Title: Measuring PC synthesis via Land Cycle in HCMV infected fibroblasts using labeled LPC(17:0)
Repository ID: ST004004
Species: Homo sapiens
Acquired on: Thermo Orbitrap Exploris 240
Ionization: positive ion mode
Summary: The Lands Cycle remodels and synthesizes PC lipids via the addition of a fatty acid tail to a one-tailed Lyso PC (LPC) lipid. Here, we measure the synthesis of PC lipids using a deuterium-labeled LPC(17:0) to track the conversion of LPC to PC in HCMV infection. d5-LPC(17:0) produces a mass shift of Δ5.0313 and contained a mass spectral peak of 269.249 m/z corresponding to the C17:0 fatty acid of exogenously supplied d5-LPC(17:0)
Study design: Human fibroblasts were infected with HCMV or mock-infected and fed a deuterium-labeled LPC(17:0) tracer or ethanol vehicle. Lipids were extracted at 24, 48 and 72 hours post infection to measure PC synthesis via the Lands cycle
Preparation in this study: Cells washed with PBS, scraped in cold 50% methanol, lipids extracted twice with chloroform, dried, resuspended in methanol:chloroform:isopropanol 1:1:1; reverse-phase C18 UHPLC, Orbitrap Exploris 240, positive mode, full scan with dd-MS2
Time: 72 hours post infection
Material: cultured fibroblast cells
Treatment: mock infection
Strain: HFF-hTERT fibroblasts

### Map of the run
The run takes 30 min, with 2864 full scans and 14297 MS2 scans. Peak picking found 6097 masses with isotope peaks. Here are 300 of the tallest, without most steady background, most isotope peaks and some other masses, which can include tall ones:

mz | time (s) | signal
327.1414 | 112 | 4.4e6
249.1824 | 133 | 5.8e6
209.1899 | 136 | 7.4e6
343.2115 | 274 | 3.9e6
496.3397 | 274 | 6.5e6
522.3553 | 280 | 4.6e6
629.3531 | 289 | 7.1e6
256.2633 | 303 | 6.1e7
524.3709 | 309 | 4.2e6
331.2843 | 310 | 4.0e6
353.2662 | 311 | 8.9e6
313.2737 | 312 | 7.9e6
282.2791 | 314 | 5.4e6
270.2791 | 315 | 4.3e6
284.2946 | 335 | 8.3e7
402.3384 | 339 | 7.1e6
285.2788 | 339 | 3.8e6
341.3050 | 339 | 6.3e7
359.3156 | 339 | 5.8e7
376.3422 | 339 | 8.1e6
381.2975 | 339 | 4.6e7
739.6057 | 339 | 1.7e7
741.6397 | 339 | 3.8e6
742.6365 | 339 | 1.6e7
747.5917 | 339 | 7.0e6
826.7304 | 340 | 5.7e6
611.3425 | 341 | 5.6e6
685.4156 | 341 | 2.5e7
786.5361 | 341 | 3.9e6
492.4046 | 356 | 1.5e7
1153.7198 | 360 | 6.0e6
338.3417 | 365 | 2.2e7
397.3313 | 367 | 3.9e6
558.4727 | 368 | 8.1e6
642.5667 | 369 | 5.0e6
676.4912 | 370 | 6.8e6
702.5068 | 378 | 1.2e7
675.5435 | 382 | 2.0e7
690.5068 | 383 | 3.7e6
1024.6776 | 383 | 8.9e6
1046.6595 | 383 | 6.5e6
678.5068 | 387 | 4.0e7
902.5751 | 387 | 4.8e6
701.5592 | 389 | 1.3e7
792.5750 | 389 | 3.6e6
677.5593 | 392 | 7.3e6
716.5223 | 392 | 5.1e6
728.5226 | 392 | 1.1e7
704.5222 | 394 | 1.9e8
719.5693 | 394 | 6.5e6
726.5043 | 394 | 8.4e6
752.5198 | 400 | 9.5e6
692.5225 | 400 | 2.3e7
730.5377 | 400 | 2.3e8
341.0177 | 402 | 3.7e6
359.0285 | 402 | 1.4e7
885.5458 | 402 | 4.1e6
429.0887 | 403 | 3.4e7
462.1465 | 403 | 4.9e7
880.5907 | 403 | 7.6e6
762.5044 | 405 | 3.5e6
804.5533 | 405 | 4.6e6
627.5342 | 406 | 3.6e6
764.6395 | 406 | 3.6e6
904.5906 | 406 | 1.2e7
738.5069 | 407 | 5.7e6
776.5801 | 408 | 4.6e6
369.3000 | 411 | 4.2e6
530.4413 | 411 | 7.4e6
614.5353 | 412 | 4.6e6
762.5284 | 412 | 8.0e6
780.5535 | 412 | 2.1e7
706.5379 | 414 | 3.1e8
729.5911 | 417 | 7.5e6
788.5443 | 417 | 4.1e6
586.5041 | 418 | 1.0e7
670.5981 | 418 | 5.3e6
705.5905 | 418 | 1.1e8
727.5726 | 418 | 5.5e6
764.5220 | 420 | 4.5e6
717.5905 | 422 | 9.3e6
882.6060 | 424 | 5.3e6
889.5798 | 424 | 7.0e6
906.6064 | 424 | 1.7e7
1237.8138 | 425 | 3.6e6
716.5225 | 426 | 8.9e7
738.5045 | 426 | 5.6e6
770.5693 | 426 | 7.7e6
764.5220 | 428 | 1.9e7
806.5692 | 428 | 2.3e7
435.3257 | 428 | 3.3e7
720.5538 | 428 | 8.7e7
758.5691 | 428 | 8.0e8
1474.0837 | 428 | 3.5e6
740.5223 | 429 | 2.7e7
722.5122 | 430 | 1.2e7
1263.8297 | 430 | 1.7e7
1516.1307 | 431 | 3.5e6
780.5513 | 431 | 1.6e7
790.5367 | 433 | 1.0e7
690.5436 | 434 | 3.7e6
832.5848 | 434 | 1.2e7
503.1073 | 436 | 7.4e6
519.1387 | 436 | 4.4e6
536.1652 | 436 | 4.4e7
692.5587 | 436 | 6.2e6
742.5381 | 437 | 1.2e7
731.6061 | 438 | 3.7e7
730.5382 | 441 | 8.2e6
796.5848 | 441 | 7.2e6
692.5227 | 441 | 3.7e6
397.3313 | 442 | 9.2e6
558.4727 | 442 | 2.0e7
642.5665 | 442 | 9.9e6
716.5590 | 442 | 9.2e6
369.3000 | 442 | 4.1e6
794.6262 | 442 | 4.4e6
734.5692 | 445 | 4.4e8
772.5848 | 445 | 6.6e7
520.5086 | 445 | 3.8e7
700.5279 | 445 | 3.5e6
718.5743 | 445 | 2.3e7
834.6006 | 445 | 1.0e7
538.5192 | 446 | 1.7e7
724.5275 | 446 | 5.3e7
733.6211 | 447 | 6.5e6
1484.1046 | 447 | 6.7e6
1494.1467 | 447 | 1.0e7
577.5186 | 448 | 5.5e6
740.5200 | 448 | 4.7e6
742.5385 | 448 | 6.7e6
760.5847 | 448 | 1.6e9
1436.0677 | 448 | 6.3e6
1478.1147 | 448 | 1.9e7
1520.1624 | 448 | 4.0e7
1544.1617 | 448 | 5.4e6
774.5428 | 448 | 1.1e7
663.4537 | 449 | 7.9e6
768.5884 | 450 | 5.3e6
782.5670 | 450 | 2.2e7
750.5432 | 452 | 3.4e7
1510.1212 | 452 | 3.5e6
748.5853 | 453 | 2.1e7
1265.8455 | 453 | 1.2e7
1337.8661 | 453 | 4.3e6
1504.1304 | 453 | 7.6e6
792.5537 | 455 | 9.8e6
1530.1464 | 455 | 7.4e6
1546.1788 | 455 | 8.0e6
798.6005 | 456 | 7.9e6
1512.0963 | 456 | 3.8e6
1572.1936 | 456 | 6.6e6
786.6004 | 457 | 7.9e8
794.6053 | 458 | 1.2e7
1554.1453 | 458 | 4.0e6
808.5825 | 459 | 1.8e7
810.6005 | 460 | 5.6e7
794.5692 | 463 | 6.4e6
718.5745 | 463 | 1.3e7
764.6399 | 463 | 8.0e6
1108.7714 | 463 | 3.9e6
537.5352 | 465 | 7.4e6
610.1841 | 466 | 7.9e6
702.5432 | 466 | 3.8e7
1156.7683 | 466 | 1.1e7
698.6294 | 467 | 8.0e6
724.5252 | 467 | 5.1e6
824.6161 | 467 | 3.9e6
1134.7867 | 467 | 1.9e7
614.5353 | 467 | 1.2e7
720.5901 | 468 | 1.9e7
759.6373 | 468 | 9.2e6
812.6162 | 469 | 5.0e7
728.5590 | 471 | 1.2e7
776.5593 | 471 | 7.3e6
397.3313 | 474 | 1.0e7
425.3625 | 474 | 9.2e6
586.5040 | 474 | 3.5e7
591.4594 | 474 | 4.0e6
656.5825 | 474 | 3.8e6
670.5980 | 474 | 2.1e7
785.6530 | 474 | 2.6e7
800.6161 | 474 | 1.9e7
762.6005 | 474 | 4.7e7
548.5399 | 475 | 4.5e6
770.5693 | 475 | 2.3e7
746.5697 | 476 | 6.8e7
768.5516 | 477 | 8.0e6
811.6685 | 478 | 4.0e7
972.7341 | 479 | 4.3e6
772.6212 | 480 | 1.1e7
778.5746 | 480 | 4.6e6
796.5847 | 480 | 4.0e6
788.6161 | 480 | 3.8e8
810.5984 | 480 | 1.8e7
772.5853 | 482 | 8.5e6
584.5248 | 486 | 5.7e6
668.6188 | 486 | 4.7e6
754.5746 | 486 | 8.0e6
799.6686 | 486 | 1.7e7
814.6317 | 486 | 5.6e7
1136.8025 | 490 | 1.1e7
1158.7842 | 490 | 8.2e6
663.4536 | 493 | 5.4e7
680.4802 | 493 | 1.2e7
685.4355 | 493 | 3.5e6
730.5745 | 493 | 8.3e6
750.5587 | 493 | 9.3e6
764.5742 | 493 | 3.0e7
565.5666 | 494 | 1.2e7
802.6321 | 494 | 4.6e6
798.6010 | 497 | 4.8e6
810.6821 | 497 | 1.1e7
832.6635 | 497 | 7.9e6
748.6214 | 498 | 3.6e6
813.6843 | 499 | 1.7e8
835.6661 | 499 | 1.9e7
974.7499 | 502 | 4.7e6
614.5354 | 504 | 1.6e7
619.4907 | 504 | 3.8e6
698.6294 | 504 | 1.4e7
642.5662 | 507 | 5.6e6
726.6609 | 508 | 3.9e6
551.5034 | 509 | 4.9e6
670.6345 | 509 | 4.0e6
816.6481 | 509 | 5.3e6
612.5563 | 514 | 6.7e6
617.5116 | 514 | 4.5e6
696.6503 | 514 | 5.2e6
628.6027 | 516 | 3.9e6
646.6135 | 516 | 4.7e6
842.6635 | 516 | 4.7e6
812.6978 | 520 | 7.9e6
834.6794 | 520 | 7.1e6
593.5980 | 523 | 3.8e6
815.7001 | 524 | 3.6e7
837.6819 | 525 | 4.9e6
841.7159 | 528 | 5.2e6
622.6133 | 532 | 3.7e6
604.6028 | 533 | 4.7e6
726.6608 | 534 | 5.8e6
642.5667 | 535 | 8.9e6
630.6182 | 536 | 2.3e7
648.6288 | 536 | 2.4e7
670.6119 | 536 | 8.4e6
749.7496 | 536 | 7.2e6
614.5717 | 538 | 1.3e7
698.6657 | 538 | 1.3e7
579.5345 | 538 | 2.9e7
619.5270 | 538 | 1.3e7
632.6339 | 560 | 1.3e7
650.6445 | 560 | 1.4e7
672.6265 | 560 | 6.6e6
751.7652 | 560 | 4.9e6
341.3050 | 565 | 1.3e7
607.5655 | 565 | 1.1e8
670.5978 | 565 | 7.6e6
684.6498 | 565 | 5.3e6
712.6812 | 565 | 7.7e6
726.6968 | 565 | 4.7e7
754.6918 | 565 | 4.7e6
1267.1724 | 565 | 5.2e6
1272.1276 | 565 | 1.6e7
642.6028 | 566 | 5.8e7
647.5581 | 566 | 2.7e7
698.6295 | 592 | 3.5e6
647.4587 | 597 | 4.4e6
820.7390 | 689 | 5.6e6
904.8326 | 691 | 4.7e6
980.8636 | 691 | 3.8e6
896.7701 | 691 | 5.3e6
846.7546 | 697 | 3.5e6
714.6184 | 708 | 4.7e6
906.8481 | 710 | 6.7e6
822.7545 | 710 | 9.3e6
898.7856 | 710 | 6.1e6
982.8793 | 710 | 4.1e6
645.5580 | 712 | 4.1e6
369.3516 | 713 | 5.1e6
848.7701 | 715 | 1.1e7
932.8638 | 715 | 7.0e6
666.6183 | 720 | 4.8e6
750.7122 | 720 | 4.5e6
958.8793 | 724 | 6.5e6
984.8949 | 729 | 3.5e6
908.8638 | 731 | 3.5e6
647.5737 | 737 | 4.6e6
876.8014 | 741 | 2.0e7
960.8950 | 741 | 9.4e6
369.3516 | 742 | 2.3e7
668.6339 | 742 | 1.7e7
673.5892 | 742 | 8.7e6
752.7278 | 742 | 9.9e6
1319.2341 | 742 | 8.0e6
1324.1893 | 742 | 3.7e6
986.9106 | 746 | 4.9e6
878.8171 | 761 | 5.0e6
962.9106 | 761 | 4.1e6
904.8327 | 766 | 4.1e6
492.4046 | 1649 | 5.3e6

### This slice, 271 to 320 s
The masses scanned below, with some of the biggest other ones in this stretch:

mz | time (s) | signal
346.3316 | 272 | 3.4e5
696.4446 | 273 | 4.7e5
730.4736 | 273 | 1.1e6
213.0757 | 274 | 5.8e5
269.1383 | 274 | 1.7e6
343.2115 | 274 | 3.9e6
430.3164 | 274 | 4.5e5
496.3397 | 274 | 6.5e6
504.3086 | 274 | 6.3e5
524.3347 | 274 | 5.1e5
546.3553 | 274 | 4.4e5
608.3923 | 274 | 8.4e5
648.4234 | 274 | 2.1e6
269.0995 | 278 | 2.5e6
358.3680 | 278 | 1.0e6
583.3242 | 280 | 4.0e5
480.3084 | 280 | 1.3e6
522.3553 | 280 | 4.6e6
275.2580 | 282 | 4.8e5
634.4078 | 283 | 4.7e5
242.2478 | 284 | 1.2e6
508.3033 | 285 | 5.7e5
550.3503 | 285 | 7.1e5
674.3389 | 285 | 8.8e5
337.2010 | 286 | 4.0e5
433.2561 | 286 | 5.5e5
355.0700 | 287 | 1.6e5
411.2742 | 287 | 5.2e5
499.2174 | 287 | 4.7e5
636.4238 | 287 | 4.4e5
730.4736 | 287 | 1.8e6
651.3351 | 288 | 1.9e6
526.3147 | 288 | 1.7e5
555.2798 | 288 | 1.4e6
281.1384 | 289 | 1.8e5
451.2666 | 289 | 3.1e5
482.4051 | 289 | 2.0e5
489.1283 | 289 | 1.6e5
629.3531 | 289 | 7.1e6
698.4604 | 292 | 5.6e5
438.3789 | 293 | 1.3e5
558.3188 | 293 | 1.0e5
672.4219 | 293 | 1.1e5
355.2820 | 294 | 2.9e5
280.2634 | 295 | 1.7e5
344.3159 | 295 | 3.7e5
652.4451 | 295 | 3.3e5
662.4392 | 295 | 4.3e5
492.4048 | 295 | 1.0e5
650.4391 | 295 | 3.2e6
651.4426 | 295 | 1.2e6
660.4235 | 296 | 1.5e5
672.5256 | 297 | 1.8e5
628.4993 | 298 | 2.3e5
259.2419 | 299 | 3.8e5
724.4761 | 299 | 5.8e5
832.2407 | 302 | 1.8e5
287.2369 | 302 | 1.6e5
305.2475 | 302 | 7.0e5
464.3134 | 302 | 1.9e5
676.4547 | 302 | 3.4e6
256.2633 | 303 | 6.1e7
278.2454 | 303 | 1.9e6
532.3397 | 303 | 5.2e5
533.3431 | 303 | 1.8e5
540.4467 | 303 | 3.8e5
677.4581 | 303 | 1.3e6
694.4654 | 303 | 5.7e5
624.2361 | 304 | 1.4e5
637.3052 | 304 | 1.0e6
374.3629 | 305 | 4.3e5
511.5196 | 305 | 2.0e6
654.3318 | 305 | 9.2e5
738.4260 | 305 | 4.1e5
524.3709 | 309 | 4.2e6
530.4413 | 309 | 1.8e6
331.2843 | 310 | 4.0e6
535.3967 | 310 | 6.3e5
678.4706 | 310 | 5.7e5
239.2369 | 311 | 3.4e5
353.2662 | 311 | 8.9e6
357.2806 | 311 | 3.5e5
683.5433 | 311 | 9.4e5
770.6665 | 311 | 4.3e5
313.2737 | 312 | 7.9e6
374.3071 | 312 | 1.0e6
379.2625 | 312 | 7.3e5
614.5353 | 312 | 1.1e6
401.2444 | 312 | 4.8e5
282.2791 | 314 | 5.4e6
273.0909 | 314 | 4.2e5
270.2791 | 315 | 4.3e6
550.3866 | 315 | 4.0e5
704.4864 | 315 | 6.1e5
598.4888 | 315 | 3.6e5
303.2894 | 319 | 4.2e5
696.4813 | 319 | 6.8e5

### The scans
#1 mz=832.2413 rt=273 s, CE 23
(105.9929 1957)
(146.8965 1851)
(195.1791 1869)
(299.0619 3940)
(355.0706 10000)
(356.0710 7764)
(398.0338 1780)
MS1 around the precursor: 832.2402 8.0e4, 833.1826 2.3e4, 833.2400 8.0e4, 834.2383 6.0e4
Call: Likely siloxane background ion. Confidence 0.95.

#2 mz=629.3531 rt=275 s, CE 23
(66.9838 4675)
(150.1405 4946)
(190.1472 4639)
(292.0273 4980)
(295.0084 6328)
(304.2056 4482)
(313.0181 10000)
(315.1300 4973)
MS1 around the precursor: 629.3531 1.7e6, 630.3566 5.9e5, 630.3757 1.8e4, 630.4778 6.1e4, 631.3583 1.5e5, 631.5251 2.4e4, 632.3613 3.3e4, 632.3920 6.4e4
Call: Ion formula probably C32H53O12+. Another ion of the same compound would help confirm this.

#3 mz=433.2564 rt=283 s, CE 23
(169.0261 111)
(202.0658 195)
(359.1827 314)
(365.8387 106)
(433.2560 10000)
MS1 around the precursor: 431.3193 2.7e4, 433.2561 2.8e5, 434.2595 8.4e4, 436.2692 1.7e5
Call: Ion formula probably C23H38NaO6+. Confidence 0.71.
Peaks: m/z 359.1827 C19H28NaO5+ (C4H10O lost) | m/z 433.2560 C23H38NaO6+ precursor

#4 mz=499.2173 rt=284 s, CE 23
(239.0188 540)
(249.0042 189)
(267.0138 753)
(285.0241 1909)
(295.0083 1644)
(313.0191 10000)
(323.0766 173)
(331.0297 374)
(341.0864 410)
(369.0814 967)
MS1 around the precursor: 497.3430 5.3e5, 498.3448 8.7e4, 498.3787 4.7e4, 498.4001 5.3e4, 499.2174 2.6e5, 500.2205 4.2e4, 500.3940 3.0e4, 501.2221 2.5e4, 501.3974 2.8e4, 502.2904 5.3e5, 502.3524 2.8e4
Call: Formula candidates: C24H35O11+ 0.90. The first would be C24H34O11 as [M+H]+. If C24H35O11+: assigned product ions: 369.0814 C16H17O10+, 341.0864 C15H17O9+, 313.0191 C12H9O10+, 285.0241 C11H9O9+, 267.0138 C11H7O8+, 239.0188 C10H7O7+.

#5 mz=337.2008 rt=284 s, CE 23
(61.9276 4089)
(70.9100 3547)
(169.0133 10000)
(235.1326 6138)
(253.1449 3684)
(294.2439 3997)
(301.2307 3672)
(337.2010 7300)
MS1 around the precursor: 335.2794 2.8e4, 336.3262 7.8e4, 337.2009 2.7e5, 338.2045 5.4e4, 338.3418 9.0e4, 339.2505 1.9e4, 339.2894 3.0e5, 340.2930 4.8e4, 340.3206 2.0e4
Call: Ion formula probably C19H29O5+. Possibly formed in the source.

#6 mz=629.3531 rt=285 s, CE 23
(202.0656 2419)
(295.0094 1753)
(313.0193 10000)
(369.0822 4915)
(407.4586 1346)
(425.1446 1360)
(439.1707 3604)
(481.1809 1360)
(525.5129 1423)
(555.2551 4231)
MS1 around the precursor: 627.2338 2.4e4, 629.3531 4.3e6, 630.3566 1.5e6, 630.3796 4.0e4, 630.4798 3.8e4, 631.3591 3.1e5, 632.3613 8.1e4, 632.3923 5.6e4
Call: Ion formula probably C32H53O12+. Another ion of the same compound would help confirm this. Some main peaks are unassigned, so the spectrum may be mixed.

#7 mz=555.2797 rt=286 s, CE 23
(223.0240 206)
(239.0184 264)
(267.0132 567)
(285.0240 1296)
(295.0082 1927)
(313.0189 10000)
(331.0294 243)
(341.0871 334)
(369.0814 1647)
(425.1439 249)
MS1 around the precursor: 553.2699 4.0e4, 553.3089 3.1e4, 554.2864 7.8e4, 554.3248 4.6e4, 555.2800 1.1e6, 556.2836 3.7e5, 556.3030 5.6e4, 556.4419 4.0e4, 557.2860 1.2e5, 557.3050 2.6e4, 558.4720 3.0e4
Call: Ion formula probably C28H43O11+. Confidence 0.50.
Peaks: m/z 267.0132 C11H7O8+ | m/z 285.0240 C11H9O9+ | m/z 295.0082 C12H7O9+ | m/z 313.0189 C12H9O10+ | m/z 369.0814 C16H17O10+

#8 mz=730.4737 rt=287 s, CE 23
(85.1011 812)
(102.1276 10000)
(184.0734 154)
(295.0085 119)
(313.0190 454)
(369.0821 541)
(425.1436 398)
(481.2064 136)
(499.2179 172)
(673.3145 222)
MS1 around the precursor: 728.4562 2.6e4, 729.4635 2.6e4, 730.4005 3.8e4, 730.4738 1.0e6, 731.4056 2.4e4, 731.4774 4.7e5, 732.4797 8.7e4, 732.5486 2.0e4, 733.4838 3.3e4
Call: Formula candidates: C38H68NO12+ 0.84. If C38H68NO12+: peaks explained: 369.0821 C16H17O10+, 313.0190 C12H9O10+, 102.1276 C6H16N+, 85.1011 C6H13+.

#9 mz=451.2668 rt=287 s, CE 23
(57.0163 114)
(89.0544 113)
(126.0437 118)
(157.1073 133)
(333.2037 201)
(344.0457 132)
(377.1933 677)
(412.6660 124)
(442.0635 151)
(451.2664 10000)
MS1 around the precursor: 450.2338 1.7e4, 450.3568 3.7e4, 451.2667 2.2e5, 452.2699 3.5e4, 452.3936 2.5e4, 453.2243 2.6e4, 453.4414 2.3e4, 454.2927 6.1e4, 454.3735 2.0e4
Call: Ion formula probably C23H40NaO7+. This scan alone may not settle the call. Confidence 0.87.
Peaks: m/z 333.2037 C18H30NaO4+ | m/z 377.1933 C19H30NaO6+ (C4H10O lost) | m/z 451.2664 C23H40NaO7+ precursor

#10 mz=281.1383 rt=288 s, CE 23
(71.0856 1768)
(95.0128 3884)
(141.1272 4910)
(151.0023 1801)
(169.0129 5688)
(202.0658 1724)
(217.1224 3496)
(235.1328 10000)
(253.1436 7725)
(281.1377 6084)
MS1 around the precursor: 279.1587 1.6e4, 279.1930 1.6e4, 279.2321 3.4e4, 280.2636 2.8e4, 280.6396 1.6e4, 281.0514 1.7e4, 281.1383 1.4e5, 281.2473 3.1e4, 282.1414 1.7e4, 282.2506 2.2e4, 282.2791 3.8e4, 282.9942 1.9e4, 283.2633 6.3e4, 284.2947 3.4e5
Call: Ion formula C15H21O5+; adduct and structure open. Confidence 1.00.
Peaks: m/z 71.0856 C5H11+ | m/z 95.0128 C5H3O2+ | m/z 141.1272 C9H17O+ | m/z 169.0129 C7H5O5+ | m/z 217.1224 C14H17O2+ (CH2O2 + H2O lost) | m/z 235.1328 C14H19O3+ (CH2O2 lost) | m/z 253.1436 C14H21O4+ (CO lost) | m/z 281.1377 C15H21O5+ precursor

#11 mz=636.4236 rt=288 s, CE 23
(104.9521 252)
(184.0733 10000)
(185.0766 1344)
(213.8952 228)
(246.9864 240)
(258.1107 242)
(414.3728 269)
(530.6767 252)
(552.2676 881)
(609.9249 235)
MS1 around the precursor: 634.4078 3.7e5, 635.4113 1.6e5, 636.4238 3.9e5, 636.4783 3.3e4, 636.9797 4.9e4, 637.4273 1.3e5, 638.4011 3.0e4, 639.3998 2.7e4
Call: Ion formula probably C32H63NO9P+. This scan alone may not settle the call. Confidence 0.72.
Peaks: m/z 184.0733 C5H15NO4P+

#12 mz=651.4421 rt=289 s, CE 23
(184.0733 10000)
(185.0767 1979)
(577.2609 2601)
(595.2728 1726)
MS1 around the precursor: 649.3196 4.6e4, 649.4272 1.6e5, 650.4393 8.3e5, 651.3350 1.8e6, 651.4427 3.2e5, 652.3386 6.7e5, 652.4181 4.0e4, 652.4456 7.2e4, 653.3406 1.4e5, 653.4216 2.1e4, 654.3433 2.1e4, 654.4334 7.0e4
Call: Ion formula C33H65NO9P+; adduct and structure open. Confidence 0.98. Class: Glycerophospholipids. What was isolated is the M+1 isotope of that ion. The spectrum may be mixed.

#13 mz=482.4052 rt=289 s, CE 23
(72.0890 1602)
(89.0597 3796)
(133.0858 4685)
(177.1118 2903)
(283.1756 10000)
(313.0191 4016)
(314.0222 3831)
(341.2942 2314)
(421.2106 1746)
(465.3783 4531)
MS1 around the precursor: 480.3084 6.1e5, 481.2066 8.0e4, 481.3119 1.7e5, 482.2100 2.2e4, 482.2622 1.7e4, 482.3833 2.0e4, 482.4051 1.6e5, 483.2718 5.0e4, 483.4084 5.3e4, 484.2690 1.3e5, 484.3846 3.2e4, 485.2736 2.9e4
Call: Ion C25H56NO7+, likely [M+NH4]+ of C25H52O7; structure open. Confidence 0.87. Class: Organooxygen compounds.
Structure candidates for C25H52O7 [M+NH4]+, most likely first: CCCCCCCCCCCCCOCCOCCOCCOCCOCCOCCO: 22% | CCCCCCCCCCCC(C)OCCOCCOCCOCCOCCOCCO (in silico): 10% | not listed: 68%
Peaks: m/z 283.1756 C12H27O7+ | m/z 465.3783 C25H53O7+ (NH3 lost)

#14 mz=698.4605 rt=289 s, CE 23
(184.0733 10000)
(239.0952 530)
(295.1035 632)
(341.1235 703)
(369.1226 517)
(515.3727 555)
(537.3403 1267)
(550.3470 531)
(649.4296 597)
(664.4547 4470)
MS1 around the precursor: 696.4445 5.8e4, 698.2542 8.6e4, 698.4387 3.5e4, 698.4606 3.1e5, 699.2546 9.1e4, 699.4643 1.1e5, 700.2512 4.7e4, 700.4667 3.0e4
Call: Ion formula probably C34H69NO11P+. Another ion of the same compound would help confirm this. Confidence 0.62.
Peaks: m/z 184.0733 C5H15NO4P+ | m/z 341.1235 C16H21O8+ | m/z 515.3727 C32H51O5+

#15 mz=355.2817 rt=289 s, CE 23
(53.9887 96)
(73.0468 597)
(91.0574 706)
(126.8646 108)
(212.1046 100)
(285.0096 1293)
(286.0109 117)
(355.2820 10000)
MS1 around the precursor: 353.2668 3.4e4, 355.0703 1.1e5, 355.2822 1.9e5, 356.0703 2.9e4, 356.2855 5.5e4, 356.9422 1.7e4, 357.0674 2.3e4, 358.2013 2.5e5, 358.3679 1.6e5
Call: Likely siloxane background ion. Confidence 0.95.

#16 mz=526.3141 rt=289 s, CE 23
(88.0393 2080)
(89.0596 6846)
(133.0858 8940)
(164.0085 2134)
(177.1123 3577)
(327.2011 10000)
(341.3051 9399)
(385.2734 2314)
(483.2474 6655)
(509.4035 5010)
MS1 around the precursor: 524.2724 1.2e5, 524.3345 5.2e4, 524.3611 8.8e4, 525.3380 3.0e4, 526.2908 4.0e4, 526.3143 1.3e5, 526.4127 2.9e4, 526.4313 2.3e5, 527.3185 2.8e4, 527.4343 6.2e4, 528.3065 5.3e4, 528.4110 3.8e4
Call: Ion formula C24H49NO9P+; adduct and structure open. Confidence 1.00. Class: Glycerophospholipids. The spectrum may be mixed.
Peaks: m/z 88.0393 C3H6NO2+ | m/z 89.0596 C4H9O2+ | m/z 133.0858 C6H13O3+ | m/z 177.1123 C8H17O4+ | m/z 341.3051 C21H41O3+

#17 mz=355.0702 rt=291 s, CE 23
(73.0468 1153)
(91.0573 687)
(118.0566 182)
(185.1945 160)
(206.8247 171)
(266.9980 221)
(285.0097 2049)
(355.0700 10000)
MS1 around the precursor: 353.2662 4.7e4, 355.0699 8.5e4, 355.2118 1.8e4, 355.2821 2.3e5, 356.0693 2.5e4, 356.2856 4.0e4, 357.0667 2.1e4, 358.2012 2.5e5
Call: Likely siloxane background ion. Confidence 0.95. The spectrum may be mixed.

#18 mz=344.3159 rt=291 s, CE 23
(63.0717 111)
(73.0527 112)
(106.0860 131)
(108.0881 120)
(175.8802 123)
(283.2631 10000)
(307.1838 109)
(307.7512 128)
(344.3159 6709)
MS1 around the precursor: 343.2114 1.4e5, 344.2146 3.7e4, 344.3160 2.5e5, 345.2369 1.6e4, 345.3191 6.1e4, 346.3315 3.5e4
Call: Ion formula probably C20H42NO3+. Confidence 0.87.
Peaks: m/z 283.2631 C18H35O2+ (C2H7NO lost) | m/z 344.3159 C20H42NO3+ precursor

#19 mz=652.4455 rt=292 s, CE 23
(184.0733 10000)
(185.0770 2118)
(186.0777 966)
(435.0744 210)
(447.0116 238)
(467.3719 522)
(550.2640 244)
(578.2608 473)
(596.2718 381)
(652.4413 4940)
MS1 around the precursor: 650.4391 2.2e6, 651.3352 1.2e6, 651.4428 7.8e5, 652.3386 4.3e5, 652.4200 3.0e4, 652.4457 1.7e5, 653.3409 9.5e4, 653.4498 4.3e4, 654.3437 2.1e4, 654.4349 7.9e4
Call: Probably PS O-27:1, C33H64NO9P, as [M+H]+. What was isolated is the M+2 isotope of that ion. Confidence 0.79. The spectrum may be mixed.

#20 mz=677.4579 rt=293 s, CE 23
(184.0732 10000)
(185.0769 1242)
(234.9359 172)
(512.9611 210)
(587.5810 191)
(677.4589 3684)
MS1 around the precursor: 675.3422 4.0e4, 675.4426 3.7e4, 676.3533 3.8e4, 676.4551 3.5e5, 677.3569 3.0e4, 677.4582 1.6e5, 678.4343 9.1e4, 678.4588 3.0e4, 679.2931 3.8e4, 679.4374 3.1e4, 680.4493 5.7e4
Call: Ion formula C35H67NO9P+; adduct and structure open. What was isolated is the M+1 isotope of that ion. Confidence 0.96.

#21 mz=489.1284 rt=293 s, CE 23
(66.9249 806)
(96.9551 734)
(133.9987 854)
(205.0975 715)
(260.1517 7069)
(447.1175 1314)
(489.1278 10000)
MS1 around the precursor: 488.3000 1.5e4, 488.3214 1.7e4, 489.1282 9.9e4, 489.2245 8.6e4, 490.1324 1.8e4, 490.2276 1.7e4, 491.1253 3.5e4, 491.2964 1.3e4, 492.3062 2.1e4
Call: Tentatively C=CCN(CC=C)c1cc(NC(C)=O)c(N=Nc2c(Cl)cc([N+](=O)[O-])cc2[N+](=O)[O-])cc1OC (C21H21ClN6O6, [M+H]+). Confidence 0.65.
Structure candidates for C21H21ClN6O6 [M+H]+, most likely first: C=CCN(CC=C)c1cc(NC(C)=O)c(N=Nc2c(Cl)cc([N+](=O)[O-])cc2[N+](=O)[O-])cc1OC: 65% | not listed: 35%
Peaks: m/z 205.0975 C11H13N2O2+ | m/z 447.1175 C19H20ClN6O5+ (C2H2O lost) | m/z 489.1278 C21H22ClN6O6+ precursor

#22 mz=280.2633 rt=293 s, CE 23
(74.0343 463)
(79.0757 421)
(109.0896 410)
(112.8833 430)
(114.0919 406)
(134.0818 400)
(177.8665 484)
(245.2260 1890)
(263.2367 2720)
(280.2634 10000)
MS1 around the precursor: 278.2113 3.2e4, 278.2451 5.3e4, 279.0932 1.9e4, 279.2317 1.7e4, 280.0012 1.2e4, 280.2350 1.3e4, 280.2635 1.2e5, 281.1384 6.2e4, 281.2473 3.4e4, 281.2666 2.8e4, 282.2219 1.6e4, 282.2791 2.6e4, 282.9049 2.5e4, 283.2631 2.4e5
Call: Tentatively the lipid FA 18:2 amide (C18H33NO, [M+H]+). Confidence 0.61.
Peaks: m/z 114.0919 C6H12NO+ | m/z 245.2260 C18H29+ (H2O + NH3 lost) | m/z 263.2367 C18H31O+ (NH3 lost) | m/z 280.2634 C18H34NO+ precursor

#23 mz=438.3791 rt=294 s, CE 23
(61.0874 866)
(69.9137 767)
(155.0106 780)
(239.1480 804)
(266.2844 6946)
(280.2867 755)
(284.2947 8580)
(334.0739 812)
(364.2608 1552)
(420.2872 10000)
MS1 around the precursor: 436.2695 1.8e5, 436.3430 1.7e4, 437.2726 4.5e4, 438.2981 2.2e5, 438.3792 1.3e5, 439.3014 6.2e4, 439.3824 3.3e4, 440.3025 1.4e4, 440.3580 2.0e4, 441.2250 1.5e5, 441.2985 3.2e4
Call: Ion formula probably C23H52NO6+. The call may need more than this one scan. The spectrum may be mixed.

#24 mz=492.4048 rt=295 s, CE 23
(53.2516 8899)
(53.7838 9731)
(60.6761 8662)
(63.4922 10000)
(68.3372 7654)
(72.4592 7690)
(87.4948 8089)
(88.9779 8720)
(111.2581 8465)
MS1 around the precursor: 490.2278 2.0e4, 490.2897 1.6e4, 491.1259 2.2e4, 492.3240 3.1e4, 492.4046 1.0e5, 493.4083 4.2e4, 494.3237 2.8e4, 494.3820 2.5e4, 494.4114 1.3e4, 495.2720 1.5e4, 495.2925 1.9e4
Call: Ion formula probably C30H54NO4+. This scan alone may not settle the call. Some main peaks are unassigned, so the spectrum may be mixed.

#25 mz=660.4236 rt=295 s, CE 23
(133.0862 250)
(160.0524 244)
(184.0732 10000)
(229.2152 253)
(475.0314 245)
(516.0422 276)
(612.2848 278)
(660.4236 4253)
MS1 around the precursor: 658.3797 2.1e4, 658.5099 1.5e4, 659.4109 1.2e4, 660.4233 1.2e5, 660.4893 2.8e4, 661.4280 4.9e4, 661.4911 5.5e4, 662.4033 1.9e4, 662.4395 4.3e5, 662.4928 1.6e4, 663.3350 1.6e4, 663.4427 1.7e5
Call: Tentatively the lipid PS O-28:3 (C34H62NO9P, [M+H]+). Confidence 0.63.
Peaks: m/z 184.0732 C5H15NO4P+ | m/z 660.4236 C34H63NO9P+ precursor

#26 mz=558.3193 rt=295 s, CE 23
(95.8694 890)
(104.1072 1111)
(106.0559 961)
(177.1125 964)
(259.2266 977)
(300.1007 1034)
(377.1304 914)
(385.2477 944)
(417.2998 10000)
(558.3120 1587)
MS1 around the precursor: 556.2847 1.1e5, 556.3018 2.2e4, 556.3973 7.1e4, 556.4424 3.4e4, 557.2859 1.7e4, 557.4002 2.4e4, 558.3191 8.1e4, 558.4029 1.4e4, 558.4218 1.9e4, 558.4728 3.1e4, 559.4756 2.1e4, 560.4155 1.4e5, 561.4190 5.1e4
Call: Ion formula probably C28H49NO8P+.
Peaks: m/z 104.1072 C5H14NO+ | m/z 259.2266 C15H31O3+ | m/z 417.2998 C26H41O4+

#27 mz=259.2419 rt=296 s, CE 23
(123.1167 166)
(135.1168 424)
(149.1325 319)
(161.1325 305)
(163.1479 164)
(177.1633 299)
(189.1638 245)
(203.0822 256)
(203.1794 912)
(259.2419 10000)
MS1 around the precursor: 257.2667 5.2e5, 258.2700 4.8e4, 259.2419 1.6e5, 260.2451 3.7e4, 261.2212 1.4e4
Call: Ion formula C19H31+; adduct and structure open. Confidence 1.00.
Peaks: m/z 123.1167 C9H15+ | m/z 135.1168 C10H15+ | m/z 149.1325 C11H17+ | m/z 161.1325 C12H17+ (C7H14 lost) | m/z 163.1479 C12H19+ (C7H12 lost) | m/z 177.1633 C13H21+ (C6H10 lost) | m/z 189.1638 C14H21+ (C5H10 lost) | m/z 203.1794 C15H23+ (C4H8 lost) | m/z 259.2419 C19H31+ precursor

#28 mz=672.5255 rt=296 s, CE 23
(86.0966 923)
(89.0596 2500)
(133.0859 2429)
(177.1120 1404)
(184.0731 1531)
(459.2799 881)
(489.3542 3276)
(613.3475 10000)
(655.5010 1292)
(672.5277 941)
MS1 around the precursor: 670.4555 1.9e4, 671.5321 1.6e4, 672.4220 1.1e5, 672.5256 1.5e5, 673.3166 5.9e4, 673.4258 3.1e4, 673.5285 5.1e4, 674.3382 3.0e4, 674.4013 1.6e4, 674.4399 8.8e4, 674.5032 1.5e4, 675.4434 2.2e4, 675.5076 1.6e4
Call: Ion C34H74NO11+, likely [M+NH4]+ of C34H70O11; structure open.

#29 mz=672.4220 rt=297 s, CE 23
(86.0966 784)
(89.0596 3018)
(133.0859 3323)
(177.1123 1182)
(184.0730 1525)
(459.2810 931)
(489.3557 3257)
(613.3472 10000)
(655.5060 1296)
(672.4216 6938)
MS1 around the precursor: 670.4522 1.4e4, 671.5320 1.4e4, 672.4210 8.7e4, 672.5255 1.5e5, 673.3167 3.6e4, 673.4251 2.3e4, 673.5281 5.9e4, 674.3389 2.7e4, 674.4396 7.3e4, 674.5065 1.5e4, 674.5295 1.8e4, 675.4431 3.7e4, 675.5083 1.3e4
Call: Probably PC 25:1;O, C33H64NO9P, as [M+Na]+. Another ion of the same compound would help confirm this. Confidence 0.76. The spectrum may be mixed.
Peaks: m/z 86.0966 C5H12N+ | m/z 489.3557 C28H50NaO5+ | m/z 613.3472 C30H55NaO9P+ (C3H9N lost) | m/z 672.4216 C33H64NNaO9P+ precursor

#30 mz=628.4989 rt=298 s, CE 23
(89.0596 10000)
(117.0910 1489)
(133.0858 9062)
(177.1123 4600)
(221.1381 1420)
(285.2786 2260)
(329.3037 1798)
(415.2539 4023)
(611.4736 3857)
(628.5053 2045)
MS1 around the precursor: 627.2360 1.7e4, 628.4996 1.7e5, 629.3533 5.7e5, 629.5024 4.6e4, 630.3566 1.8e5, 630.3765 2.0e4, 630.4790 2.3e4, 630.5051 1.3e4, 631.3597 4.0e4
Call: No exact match. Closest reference: Polidocanol, CCCCCCCCCCCCOCCOCCOCCOCCOCCOCCOCCOCCOCCO ([M+NH4]+ 600.4681), shifted by +28.0313 (+C2H4). Likely C32H66O10, observed as [M+NH4]+. The link is tentative.
Peaks: m/z 89.0596 C4H9O2+ | m/z 117.0910 C6H13O2+ | m/z 133.0858 C6H13O3+ | m/z 177.1123 C8H17O4+ | m/z 221.1381 C10H21O5+ | m/z 285.2786 C18H37O2+ | m/z 415.2539 C18H39O10+ | m/z 611.4736 C32H67O10+ (NH3 lost) | m/z 628.5053 C32H70NO10+ precursor

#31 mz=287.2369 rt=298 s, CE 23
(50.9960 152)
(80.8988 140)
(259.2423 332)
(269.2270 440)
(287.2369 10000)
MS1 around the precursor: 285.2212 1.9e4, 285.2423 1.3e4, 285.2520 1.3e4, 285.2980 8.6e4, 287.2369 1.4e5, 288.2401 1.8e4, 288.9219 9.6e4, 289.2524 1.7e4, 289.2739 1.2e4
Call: Ion formula C20H31O+; adduct and structure open. Confidence 0.96.
Peaks: m/z 259.2423 C19H31+ (CO lost) | m/z 269.2270 C20H29+ (H2O lost) | m/z 287.2369 C20H31O+ precursor

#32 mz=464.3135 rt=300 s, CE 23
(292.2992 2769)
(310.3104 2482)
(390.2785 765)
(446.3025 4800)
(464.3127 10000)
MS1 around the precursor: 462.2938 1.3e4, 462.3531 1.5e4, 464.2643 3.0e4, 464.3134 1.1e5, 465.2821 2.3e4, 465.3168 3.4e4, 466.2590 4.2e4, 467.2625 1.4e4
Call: [M+H]+ of LPE O-18:2, C23H46NO6P. Confidence 0.95.
Peaks: m/z 292.2992 C20H38N+ | m/z 310.3104 C20H40NO+ | m/z 446.3025 C23H45NO5P+ (H2O lost) | m/z 464.3127 C23H47NO6P+ precursor

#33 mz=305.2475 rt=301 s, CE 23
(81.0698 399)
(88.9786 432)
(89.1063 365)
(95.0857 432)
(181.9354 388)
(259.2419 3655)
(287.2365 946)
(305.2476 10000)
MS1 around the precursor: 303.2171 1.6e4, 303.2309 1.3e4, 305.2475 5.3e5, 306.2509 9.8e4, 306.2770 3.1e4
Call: Ion formula C20H33O2+; adduct and structure open. Confidence 1.00.
Peaks: m/z 81.0698 C6H9+ | m/z 95.0857 C7H11+ | m/z 259.2419 C19H31+ (CH2O2 lost) | m/z 287.2365 C20H31O+ (H2O lost) | m/z 305.2476 C20H33O2+ precursor

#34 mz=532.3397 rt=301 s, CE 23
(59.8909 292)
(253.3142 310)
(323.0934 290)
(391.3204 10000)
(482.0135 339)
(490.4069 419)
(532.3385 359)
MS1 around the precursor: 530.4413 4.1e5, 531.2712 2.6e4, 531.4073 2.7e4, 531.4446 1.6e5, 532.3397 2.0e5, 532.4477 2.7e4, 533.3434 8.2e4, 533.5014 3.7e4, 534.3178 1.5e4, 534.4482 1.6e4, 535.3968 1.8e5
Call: Fragments are those of a lysophosphatidylethanolamine. Mass fits LPE 22:3, C27H50NO7P, as [M+H]+.
Peaks: m/z 391.3204 C25H43O3+ | m/z 532.3385 C27H51NO7P+ precursor

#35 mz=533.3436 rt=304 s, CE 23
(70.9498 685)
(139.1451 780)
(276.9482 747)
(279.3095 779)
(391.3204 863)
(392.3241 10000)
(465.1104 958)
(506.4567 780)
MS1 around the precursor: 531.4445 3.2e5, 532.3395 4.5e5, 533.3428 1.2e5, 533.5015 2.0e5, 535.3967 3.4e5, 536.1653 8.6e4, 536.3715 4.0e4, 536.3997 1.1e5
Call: Ion formula probably C27H51NO7P+. What was isolated is the M+1 isotope of that ion. The spectrum may be mixed.

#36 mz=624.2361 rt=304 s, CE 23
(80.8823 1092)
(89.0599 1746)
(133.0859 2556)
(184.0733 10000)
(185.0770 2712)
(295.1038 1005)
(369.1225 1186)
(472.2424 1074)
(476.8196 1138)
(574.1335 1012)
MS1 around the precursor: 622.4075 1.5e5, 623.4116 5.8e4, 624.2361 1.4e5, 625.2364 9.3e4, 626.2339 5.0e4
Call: Unknown.

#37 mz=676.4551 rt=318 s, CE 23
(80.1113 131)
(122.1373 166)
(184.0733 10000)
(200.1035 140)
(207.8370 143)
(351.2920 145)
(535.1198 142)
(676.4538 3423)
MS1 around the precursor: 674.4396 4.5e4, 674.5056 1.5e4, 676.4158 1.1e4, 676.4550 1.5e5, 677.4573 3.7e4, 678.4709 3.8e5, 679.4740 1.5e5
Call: Tentatively the lipid PS O-29:2 (C35H66NO9P, [M+H]+). Confidence 0.57.
Peaks: m/z 184.0733 C5H15NO4P+ | m/z 676.4538 C35H67NO9P+ precursor

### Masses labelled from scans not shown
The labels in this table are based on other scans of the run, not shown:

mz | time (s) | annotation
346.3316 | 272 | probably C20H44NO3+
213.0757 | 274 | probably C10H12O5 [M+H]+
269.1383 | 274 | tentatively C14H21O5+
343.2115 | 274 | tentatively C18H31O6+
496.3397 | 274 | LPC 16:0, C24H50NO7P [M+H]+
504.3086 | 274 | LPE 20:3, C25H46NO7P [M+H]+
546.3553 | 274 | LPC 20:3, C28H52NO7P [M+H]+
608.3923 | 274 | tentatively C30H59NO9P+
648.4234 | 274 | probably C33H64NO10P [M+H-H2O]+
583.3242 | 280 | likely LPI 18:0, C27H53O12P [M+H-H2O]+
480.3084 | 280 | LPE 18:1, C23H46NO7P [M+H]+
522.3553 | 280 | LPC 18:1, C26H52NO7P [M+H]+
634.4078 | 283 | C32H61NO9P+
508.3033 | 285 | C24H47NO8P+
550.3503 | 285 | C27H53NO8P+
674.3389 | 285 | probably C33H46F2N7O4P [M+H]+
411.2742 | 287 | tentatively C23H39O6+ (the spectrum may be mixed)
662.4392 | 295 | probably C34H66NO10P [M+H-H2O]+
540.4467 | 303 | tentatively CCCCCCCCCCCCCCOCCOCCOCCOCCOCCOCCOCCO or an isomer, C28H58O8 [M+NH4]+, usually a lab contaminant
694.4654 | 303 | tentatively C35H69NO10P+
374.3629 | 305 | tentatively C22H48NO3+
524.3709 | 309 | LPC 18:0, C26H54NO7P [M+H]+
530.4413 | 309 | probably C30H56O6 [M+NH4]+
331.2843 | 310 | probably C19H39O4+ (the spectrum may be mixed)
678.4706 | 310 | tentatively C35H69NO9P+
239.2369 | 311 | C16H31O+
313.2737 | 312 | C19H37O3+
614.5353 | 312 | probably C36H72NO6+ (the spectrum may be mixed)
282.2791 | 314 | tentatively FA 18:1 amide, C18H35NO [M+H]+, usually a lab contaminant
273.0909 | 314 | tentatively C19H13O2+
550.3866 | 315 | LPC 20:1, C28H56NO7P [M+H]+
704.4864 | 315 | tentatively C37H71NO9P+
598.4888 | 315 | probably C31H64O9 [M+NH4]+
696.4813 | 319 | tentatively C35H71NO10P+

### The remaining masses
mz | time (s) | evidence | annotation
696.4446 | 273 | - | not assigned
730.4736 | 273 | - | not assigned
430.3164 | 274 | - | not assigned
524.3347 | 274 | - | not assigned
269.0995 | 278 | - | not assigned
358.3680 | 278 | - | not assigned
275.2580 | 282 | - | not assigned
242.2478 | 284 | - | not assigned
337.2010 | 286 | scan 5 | tentatively C19H29O5+
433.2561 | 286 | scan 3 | tentatively C23H38NaO6+
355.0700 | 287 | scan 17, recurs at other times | probably a siloxane background ion (perhaps background, or a peak's tail)
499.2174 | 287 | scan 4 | not assigned
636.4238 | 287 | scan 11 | tentatively C32H63NO9P+
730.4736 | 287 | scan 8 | not assigned
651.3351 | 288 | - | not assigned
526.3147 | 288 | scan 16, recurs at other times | C24H49NO9P+ (the spectrum may be mixed) (perhaps background, or a peak's tail)
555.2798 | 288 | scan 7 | tentatively C28H43O11+
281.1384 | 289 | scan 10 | C15H21O5+
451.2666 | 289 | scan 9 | tentatively C23H40NaO7+
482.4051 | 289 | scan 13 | probably C25H52O7 [M+NH4]+
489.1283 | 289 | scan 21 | tentatively C=CCN(CC=C)c1cc(NC(C)=O)c(N=Nc2c(Cl)cc([N+](=O)[O-])cc2[N+](=O)[O-])cc1OC, C21H21ClN6O6 [M+H]+, usually a lab contaminant
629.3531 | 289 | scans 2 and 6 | tentatively C32H53O12+
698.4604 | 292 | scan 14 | tentatively C34H69NO11P+
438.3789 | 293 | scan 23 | tentatively C23H52NO6+ (the spectrum may be mixed)
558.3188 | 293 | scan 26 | tentatively C28H49NO8P+
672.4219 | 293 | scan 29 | likely PC 25:1;O, C33H64NO9P [M+Na]+ (the spectrum may be mixed)
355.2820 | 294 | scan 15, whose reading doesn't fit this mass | not assigned
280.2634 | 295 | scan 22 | tentatively FA 18:2 amide, C18H33NO [M+H]+
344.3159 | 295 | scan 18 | tentatively C20H42NO3+
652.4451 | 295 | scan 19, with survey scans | probably an isotope peak of 650.4391
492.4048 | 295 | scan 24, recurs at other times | tentatively C30H54NO4+ (the spectrum may be mixed) (perhaps background, or a peak's tail)
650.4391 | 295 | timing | probably [M+H]+ of the molecule that gives 672.4219 (likely PC 25:1;O)
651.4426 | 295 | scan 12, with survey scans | probably an isotope peak of 650.4391
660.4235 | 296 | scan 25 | tentatively PS O-28:3, C34H62NO9P [M+H]+
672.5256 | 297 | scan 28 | probably C34H70O11 [M+NH4]+
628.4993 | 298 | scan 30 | probably C32H66O10 [M+NH4]+
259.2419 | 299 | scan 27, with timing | C19H31+, probably an in-source fragment of the molecule that gives 305.2475 (C20H33O2+)
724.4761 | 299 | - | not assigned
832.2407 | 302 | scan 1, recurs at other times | probably a siloxane background ion (perhaps background, or a peak's tail)
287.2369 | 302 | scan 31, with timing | C20H31O+, probably an in-source fragment of the molecule that gives 305.2475 (C20H33O2+)
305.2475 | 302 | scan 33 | C20H33O2+
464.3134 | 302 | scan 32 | LPE O-18:2, C23H46NO6P [M+H]+
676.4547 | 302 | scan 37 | tentatively PS O-29:2, C35H66NO9P [M+H]+
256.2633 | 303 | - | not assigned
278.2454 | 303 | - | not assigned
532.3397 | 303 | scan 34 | LPE 22:3, C27H50NO7P [M+H]+
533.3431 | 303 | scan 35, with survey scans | probably an isotope peak of 532.3397
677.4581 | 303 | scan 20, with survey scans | probably an isotope peak of 676.4547
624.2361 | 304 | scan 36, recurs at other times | not assigned (perhaps background, or a peak's tail)
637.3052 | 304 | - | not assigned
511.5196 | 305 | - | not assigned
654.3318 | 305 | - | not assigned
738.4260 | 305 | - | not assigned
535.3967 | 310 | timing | probably [M+Na]+ of the molecule that gives 530.4413 (C30H56O6)
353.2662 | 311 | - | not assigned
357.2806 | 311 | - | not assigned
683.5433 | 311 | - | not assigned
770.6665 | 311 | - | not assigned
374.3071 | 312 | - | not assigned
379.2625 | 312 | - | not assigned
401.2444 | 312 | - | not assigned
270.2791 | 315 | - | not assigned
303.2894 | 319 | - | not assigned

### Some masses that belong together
- At 293 s, 2 masses probably come from one molecule, likely PC 25:1;O (C33H64NO9P): 672.4219 [M+Na]+ and 650.4391 [M+H]+.
- At 309 s, 2 masses probably come from one molecule, C30H56O6: 530.4413 [M+NH4]+ and 535.3967 [M+Na]+.